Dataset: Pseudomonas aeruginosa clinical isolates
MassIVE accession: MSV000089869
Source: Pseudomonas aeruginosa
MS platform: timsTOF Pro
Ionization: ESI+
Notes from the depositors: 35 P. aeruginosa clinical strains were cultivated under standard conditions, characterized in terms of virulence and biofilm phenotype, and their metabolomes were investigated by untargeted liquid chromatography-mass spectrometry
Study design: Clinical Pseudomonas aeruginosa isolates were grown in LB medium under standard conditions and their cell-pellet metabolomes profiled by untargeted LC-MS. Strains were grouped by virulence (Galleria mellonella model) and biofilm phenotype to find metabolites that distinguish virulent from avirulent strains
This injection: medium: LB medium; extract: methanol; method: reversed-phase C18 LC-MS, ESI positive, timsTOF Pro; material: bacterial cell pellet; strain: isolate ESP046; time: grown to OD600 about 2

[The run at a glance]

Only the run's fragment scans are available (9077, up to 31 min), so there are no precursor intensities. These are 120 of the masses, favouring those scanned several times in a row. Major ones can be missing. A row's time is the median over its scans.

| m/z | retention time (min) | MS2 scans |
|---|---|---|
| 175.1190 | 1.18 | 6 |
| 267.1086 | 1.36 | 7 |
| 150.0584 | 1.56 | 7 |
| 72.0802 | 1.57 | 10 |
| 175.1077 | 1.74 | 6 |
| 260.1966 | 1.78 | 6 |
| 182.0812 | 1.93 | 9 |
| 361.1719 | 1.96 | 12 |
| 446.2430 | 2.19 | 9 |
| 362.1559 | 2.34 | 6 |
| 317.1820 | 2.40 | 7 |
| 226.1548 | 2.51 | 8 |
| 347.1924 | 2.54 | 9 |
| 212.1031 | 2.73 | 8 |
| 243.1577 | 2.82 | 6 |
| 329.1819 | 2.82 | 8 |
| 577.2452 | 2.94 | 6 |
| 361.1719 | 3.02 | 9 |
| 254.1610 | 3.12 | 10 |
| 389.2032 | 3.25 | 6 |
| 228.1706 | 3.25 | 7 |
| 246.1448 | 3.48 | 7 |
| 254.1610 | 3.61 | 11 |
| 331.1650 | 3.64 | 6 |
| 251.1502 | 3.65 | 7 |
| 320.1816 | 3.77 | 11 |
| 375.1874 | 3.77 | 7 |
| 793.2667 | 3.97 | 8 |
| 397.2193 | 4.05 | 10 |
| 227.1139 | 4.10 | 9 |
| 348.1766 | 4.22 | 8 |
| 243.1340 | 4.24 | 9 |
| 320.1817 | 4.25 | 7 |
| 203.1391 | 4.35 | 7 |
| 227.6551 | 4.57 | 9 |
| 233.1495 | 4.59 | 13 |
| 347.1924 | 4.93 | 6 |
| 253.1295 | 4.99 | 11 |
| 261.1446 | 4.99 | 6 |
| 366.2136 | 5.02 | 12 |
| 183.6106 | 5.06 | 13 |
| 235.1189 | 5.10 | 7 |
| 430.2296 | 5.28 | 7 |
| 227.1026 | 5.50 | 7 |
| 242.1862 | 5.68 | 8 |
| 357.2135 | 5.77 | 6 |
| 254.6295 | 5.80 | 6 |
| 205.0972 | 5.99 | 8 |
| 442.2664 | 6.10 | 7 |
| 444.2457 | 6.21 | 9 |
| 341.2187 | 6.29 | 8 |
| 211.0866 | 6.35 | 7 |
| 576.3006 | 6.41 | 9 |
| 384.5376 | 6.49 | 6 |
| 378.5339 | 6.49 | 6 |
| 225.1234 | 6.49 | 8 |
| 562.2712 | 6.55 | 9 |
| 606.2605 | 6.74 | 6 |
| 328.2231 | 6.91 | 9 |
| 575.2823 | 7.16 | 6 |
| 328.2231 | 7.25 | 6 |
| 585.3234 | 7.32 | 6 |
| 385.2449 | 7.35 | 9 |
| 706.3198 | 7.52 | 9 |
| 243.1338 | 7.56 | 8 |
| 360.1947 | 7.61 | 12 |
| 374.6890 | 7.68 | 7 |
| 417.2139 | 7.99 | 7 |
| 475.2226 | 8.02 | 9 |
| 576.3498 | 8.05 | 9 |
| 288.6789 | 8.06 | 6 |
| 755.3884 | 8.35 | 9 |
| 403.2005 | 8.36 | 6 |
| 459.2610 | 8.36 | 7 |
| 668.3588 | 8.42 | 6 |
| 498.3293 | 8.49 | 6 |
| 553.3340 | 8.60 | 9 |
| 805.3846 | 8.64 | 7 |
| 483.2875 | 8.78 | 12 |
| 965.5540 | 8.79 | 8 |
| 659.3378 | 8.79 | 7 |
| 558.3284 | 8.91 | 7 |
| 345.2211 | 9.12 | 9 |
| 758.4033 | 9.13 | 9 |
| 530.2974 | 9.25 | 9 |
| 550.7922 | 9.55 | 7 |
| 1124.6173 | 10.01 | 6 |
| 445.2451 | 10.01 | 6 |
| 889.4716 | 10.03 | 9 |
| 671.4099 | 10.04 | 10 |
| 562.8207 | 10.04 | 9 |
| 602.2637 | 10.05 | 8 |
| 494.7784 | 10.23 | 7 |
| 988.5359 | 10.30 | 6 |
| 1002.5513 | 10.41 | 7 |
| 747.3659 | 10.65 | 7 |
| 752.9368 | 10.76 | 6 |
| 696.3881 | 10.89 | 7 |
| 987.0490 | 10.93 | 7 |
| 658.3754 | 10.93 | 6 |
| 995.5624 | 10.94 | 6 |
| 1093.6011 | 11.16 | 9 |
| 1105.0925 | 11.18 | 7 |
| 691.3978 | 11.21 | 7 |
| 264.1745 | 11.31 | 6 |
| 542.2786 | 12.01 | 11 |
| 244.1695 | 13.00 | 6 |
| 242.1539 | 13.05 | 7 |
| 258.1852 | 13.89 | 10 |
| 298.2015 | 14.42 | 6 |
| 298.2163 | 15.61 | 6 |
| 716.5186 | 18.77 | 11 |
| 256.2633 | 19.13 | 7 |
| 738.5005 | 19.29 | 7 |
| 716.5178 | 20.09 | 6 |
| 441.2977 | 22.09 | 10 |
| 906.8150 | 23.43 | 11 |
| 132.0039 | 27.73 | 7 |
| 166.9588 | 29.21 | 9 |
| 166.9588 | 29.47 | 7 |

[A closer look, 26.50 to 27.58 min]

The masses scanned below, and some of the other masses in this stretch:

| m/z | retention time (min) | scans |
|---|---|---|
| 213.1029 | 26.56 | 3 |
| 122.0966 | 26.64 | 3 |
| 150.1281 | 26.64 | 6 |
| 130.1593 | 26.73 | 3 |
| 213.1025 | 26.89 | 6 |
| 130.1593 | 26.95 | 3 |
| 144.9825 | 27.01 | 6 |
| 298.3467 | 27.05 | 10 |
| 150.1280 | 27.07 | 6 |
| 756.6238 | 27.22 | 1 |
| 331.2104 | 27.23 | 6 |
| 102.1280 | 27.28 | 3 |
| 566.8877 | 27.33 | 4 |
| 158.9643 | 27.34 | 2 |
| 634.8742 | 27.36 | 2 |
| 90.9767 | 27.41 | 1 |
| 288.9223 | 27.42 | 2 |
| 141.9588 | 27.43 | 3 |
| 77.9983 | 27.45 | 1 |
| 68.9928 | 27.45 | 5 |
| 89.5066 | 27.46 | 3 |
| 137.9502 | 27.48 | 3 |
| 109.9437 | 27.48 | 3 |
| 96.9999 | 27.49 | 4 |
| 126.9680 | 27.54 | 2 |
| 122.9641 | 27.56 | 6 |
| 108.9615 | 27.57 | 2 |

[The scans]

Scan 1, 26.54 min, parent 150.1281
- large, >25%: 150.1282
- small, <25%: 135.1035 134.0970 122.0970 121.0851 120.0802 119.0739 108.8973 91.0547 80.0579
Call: The ion is C10H16N+.
Assigned peaks:
91.0547 = C7H7+
120.0802 = C8H10N+
122.0970 = C8H12N+
134.0970 = C9H12N+
135.1035 = C9H13N+•
150.1282 = C10H16N+ precursor

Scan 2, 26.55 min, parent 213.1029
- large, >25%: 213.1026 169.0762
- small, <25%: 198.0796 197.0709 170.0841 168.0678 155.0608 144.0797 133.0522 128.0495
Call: Level 3: C13H12N2O | [M+H]+ | Harmine or isomer | c1cc(OC)cc2[nH]c3c(C)nccc3c12. Compound class: Alkaloids and derivatives > Harmala alkaloids.
Assigned peaks:
128.0495 = C9H6N+
155.0608 = C10H7N2+
168.0678 = C11H8N2+•
169.0762 = C11H9N2+
170.0841 = C11H10N2+•
198.0796 = C12H10N2O+•
213.1026 = C13H13N2O+ precursor

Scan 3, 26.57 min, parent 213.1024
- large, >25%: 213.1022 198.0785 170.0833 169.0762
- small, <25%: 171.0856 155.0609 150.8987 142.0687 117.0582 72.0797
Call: Neutral formula C13H12N2O ([M+H]+); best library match Harmine, SMILES c12ccnc(C)c1[nH]c1cc(OC)ccc12. Belongs to Alkaloids and derivatives / Harmala alkaloids.
Assigned peaks:
155.0609 = C10H7N2+
169.0762 = C11H9N2+
170.0833 = C11H10N2+•
198.0785 = C12H10N2O+•
213.1022 = C13H13N2O+ precursor

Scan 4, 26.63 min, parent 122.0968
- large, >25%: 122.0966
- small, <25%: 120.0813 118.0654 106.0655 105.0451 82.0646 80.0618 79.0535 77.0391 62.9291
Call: C8H12N+; most likely C8H11N as [M+H]+. No structure assigned.
Assigned peaks:
77.0391 = C6H5+
79.0535 = C6H7+
82.0646 = C5H8N+
106.0655 = C7H8N+
122.0966 = C8H12N+ precursor
Chance of each structure for C8H11N [M+H]+:
N,N-Dimethylaniline, CN(C)c1ccccc1 11%
2,4,6-Trimethylpyridine, Cc1cc(C)nc(C)c1 8%
none of these 81%

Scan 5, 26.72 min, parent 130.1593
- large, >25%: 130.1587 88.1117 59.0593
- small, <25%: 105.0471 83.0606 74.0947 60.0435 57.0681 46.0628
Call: The ion is C8H20N+. Likely class: Organonitrogen compounds.
Assigned peaks:
88.1117 = C5H14N+
130.1587 = C8H20N+ precursor

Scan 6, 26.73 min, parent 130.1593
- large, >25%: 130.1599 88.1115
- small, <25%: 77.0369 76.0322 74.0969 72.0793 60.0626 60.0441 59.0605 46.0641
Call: The ion is C8H20N+. Likely class: Organonitrogen compounds.
Assigned peaks:
74.0969 = C4H12N+
88.1115 = C5H14N+
130.1599 = C8H20N+ precursor

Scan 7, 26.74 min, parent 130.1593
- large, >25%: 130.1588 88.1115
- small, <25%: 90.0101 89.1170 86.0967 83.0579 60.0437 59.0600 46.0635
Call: The ion is C8H20N+. Likely class: Organonitrogen compounds.
Assigned peaks:
86.0967 = C5H12N+
88.1115 = C5H14N+
130.1588 = C8H20N+ precursor

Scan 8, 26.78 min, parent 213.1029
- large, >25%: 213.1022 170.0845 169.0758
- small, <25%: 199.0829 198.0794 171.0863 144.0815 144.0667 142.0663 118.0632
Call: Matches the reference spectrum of Harmine. Formula C13H12N2O, ion [M+H]+, structure COc1ccc2c(c1)[nH]c1c(C)nccc12. Compound class: Alkaloids and derivatives > Harmala alkaloids.
Assigned peaks:
144.0815 = C10H10N+
169.0758 = C11H9N2+
170.0845 = C11H10N2+•
198.0794 = C12H10N2O+•
213.1022 = C13H13N2O+ precursor

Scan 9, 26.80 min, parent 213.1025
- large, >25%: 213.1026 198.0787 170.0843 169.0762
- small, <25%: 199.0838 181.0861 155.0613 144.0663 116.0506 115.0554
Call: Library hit: Harmine; C13H12N2O; [M+H]+; COc1ccc2c(c1)[nH]c1c(C)nccc12. Compound class: Harmala alkaloids.
Assigned peaks:
155.0613 = C10H7N2+
169.0762 = C11H9N2+
170.0843 = C11H10N2+•
198.0787 = C12H10N2O+•
213.1026 = C13H13N2O+ precursor

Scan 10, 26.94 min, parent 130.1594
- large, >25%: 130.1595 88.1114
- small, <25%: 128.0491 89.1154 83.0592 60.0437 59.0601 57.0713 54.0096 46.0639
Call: The ion is C8H20N+. Likely class: Organonitrogen compounds.
Assigned peaks:
88.1114 = C5H14N+
130.1595 = C8H20N+ precursor

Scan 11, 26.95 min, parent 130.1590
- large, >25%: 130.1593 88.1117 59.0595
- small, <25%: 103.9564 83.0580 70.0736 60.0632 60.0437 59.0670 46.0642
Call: The ion is C8H20N+. Likely class: Organonitrogen compounds.
Assigned peaks:
46.0642 = C2H8N+
88.1117 = C5H14N+
130.1593 = C8H20N+ precursor

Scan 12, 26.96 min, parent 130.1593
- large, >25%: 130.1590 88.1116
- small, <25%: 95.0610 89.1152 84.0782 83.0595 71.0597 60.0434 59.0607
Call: The ion is C8H20N+. Likely class: Organonitrogen compounds.
Assigned peaks:
88.1116 = C5H14N+
130.1590 = C8H20N+ precursor

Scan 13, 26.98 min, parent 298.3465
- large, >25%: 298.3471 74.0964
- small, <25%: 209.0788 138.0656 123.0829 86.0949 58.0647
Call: The ion is C20H44N+. Likely class: Organonitrogen compounds.
Assigned peaks:
58.0647 = C3H8N+
74.0964 = C4H12N+
298.3471 = C20H44N+ precursor

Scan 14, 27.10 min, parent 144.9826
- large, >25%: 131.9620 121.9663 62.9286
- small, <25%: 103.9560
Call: Reads as inorganic or metal-containing ion.

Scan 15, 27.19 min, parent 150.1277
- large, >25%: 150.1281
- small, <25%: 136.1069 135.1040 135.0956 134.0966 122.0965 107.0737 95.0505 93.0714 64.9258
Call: The ion is C10H16N+.
Assigned peaks:
107.0737 = C7H9N+•
122.0965 = C8H12N+
134.0966 = C9H12N+
135.1040 = C9H13N+•
150.1281 = C10H16N+ precursor

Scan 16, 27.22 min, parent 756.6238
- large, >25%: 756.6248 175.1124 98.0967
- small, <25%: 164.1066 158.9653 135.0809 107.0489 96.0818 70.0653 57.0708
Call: By mass alone: 135.0809 C9H11O+, 98.0967 C6H12N+, 70.0653 C4H8N+. Possible markers: 70.0653 (proline immonium).

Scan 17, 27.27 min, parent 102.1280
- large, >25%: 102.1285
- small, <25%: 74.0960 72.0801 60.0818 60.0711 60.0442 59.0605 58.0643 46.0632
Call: Tentatively Triethylamine, CCN(CC)CC (C6H15N, [M+H]+). Likely class: Organonitrogen compounds. A better scan would help confirm this.
Assigned peaks:
58.0643 = C3H8N+
60.0818 = C3H10N+
72.0801 = C4H10N+
74.0960 = C4H12N+
102.1285 = C6H16N+ precursor
Chance of each structure for C6H15N [M+H]+:
Triethylamine, CCN(CC)CC 56%
none of these 44%

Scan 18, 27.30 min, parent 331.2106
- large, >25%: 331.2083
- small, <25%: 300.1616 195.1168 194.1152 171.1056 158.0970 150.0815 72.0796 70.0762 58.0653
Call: By mass alone: 58.0653 C3H8N+.

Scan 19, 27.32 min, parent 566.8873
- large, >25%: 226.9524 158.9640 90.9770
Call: Reads as salt cluster ion.

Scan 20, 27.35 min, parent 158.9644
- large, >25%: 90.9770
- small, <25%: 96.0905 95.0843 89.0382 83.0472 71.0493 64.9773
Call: Reads as salt cluster ion.

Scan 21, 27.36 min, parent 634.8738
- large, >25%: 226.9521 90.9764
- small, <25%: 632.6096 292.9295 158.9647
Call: Reads as salt cluster ion.

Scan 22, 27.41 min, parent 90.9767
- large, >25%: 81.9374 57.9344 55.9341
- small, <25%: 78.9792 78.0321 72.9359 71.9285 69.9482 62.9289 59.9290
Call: Reads as salt cluster ion.

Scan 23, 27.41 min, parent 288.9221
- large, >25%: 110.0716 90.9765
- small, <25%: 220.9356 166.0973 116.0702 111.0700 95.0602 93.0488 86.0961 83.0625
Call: By mass alone: 86.0961 C5H12N+.

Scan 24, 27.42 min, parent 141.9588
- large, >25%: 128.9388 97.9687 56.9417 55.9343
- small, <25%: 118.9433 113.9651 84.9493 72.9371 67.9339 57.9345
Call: Reads as inorganic or metal-containing ion.

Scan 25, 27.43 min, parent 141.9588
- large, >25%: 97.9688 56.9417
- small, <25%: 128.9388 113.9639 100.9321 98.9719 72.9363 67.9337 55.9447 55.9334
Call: Reads as inorganic or metal-containing ion.

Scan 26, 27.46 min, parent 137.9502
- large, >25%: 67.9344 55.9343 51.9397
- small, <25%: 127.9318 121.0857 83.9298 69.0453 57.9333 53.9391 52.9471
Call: Reads as inorganic or metal-containing ion.

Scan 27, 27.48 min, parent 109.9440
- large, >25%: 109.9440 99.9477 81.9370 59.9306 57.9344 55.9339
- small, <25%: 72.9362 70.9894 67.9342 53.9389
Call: Reads as inorganic or metal-containing ion.

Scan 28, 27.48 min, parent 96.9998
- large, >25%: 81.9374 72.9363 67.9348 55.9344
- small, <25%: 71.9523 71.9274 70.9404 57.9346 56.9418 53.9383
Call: Reads as inorganic or metal-containing ion.

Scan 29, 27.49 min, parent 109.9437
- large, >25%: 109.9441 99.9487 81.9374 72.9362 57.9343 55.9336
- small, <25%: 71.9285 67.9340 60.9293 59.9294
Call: Reads as inorganic or metal-containing ion.

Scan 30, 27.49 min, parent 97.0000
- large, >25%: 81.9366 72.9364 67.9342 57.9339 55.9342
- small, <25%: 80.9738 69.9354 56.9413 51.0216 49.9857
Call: Reads as inorganic or metal-containing ion.

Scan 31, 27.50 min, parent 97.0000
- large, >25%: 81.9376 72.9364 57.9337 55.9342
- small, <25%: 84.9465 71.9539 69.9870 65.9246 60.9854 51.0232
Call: Reads as inorganic or metal-containing ion.

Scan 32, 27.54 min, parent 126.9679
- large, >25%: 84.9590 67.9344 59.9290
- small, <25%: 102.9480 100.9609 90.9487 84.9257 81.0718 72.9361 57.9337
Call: Reads as inorganic or metal-containing ion.

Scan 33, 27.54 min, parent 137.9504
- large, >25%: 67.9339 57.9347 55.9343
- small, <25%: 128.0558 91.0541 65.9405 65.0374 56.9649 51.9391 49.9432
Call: Reads as inorganic or metal-containing ion.

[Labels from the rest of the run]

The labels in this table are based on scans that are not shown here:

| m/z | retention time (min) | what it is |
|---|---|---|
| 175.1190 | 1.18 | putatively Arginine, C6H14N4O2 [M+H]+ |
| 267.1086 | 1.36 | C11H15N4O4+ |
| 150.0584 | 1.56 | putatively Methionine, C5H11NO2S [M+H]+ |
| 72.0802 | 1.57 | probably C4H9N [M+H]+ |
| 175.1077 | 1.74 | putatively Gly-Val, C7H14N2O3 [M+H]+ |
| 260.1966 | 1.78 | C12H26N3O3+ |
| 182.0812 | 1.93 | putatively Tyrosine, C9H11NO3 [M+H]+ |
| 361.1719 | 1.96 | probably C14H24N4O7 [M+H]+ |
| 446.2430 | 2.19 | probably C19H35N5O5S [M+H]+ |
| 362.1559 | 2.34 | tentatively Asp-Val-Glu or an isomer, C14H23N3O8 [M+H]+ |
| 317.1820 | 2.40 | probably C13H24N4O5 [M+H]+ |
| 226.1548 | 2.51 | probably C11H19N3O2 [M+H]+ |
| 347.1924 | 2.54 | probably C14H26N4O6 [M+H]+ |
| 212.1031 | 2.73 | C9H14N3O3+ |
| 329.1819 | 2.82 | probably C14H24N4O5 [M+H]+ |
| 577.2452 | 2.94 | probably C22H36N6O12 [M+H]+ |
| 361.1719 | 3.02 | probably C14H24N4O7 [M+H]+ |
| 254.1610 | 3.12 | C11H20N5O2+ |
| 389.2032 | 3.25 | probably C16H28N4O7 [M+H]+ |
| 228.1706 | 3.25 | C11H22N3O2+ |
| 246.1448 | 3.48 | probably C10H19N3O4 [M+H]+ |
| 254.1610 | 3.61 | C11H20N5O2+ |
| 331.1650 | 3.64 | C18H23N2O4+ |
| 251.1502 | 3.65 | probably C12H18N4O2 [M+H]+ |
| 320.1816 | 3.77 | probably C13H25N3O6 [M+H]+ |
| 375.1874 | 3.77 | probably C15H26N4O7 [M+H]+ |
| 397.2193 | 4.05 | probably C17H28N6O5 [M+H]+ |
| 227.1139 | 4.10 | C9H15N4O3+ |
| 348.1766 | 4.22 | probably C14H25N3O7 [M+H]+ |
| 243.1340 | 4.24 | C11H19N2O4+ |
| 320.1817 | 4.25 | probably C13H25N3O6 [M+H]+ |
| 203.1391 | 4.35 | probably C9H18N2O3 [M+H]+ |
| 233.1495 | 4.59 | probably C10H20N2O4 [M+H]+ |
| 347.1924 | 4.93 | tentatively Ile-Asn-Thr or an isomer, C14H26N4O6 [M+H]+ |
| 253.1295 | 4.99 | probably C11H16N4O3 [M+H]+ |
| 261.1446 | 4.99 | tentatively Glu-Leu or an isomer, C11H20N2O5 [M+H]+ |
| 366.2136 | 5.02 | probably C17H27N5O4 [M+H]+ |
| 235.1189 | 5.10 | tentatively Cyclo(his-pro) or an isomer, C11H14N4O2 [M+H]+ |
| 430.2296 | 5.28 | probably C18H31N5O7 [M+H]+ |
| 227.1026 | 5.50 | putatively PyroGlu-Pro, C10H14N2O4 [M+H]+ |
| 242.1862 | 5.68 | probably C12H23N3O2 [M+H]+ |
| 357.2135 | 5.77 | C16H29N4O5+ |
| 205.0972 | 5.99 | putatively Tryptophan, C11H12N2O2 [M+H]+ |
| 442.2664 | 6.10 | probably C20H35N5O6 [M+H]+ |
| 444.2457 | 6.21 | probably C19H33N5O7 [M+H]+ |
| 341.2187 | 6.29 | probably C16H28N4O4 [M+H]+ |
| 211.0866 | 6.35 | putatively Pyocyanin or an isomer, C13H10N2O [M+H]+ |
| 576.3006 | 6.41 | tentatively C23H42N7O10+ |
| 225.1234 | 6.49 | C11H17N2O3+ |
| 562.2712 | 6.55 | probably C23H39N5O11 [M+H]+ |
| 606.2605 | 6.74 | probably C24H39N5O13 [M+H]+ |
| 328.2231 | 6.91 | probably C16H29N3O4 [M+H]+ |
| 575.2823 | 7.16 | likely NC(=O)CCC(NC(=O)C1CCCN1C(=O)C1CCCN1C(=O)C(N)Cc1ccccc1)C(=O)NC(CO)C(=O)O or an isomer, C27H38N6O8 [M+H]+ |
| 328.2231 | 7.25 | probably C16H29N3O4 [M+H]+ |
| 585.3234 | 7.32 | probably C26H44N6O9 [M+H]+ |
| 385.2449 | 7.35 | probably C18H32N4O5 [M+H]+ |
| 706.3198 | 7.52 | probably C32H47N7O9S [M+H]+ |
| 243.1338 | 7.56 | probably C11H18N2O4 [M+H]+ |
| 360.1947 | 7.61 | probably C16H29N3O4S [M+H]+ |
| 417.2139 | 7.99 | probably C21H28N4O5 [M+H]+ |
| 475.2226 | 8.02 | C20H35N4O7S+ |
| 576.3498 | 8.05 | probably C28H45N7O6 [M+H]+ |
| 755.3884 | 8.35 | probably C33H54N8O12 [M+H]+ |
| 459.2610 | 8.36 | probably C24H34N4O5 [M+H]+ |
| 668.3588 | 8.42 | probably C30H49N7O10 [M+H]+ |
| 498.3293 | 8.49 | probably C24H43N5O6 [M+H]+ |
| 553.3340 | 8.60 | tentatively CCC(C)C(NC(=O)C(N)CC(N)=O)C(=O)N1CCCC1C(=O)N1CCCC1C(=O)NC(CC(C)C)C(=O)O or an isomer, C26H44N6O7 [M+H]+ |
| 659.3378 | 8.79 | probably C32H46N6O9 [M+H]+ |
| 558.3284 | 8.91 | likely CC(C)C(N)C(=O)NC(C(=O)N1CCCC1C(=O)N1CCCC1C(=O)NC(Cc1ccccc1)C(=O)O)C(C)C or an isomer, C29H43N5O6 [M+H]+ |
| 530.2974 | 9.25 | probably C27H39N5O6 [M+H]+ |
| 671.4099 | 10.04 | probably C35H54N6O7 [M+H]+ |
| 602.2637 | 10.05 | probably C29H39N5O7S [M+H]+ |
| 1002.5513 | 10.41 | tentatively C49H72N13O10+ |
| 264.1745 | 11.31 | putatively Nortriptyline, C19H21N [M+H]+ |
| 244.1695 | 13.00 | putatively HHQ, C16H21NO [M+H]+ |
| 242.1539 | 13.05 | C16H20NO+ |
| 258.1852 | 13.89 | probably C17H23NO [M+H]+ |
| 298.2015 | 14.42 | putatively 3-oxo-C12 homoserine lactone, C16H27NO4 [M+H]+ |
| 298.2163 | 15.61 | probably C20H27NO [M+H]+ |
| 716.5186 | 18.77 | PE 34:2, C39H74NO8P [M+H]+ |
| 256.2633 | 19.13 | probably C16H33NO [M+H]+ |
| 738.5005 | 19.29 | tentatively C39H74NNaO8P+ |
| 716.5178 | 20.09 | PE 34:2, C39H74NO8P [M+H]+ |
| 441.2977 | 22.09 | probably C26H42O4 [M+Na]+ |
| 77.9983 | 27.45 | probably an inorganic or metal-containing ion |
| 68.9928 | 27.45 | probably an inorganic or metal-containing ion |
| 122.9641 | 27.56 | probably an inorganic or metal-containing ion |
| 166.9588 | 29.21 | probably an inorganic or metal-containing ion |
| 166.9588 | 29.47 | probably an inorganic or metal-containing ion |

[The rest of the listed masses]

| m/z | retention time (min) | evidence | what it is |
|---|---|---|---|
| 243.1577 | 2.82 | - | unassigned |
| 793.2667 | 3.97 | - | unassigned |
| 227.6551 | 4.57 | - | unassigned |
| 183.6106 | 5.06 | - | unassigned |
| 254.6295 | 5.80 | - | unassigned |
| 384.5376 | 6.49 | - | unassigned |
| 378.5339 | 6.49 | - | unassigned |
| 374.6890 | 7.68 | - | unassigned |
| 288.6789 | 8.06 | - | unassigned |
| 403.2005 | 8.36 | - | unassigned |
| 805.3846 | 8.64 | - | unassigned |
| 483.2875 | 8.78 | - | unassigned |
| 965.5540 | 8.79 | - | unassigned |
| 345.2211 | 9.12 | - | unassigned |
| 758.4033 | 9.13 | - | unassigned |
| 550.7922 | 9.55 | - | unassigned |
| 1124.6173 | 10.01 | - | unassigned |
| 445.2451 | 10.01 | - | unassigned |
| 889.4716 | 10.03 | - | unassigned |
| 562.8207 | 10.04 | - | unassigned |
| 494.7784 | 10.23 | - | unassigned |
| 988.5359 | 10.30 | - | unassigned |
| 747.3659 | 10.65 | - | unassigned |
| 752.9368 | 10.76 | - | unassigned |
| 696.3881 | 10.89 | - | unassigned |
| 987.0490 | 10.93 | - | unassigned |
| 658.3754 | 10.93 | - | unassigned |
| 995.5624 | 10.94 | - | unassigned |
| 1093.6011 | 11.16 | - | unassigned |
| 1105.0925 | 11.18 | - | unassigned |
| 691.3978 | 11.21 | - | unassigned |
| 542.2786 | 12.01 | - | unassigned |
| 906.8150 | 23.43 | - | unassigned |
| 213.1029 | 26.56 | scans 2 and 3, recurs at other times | putatively Harmine, C13H12N2O [M+H]+ (perhaps background, or a peak's tail) |
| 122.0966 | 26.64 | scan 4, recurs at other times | probably C8H11N [M+H]+ (perhaps background, or a peak's tail) |
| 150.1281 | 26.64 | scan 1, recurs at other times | C10H16N+ (perhaps background, or a peak's tail) |
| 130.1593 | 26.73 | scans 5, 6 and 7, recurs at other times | C8H20N+ (perhaps background, or a peak's tail) |
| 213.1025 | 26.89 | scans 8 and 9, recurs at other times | putatively Harmine, C13H12N2O [M+H]+ (perhaps background, or a peak's tail) |
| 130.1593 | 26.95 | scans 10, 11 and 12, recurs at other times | C8H20N+ (perhaps background, or a peak's tail) |
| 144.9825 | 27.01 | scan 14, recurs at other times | probably an inorganic or metal-containing ion (perhaps background, or a peak's tail) |
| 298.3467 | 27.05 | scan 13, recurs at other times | C20H44N+ (perhaps background, or a peak's tail) |
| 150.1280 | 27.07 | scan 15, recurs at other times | C10H16N+ (perhaps background, or a peak's tail) |
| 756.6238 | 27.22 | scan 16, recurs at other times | unassigned (perhaps background, or a peak's tail) |
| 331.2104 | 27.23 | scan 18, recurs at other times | unassigned (perhaps background, or a peak's tail) |
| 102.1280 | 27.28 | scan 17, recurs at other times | tentatively Triethylamine, C6H15N [M+H]+, usually a lab contaminant (perhaps background, or a peak's tail) |
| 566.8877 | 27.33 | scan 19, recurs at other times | probably a salt cluster ion (perhaps background, or a peak's tail) |
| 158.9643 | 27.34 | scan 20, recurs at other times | probably a salt cluster ion (perhaps background, or a peak's tail) |
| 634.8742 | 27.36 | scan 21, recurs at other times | probably a salt cluster ion (perhaps background, or a peak's tail) |
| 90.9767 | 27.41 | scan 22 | probably a salt cluster ion |
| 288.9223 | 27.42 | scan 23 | unassigned |
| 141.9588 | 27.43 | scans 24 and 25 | probably an inorganic or metal-containing ion |
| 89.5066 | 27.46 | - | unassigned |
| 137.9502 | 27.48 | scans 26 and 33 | probably an inorganic or metal-containing ion |
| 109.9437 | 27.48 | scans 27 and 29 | probably an inorganic or metal-containing ion |
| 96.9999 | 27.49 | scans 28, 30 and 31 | probably an inorganic or metal-containing ion |
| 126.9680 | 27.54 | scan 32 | probably an inorganic or metal-containing ion |
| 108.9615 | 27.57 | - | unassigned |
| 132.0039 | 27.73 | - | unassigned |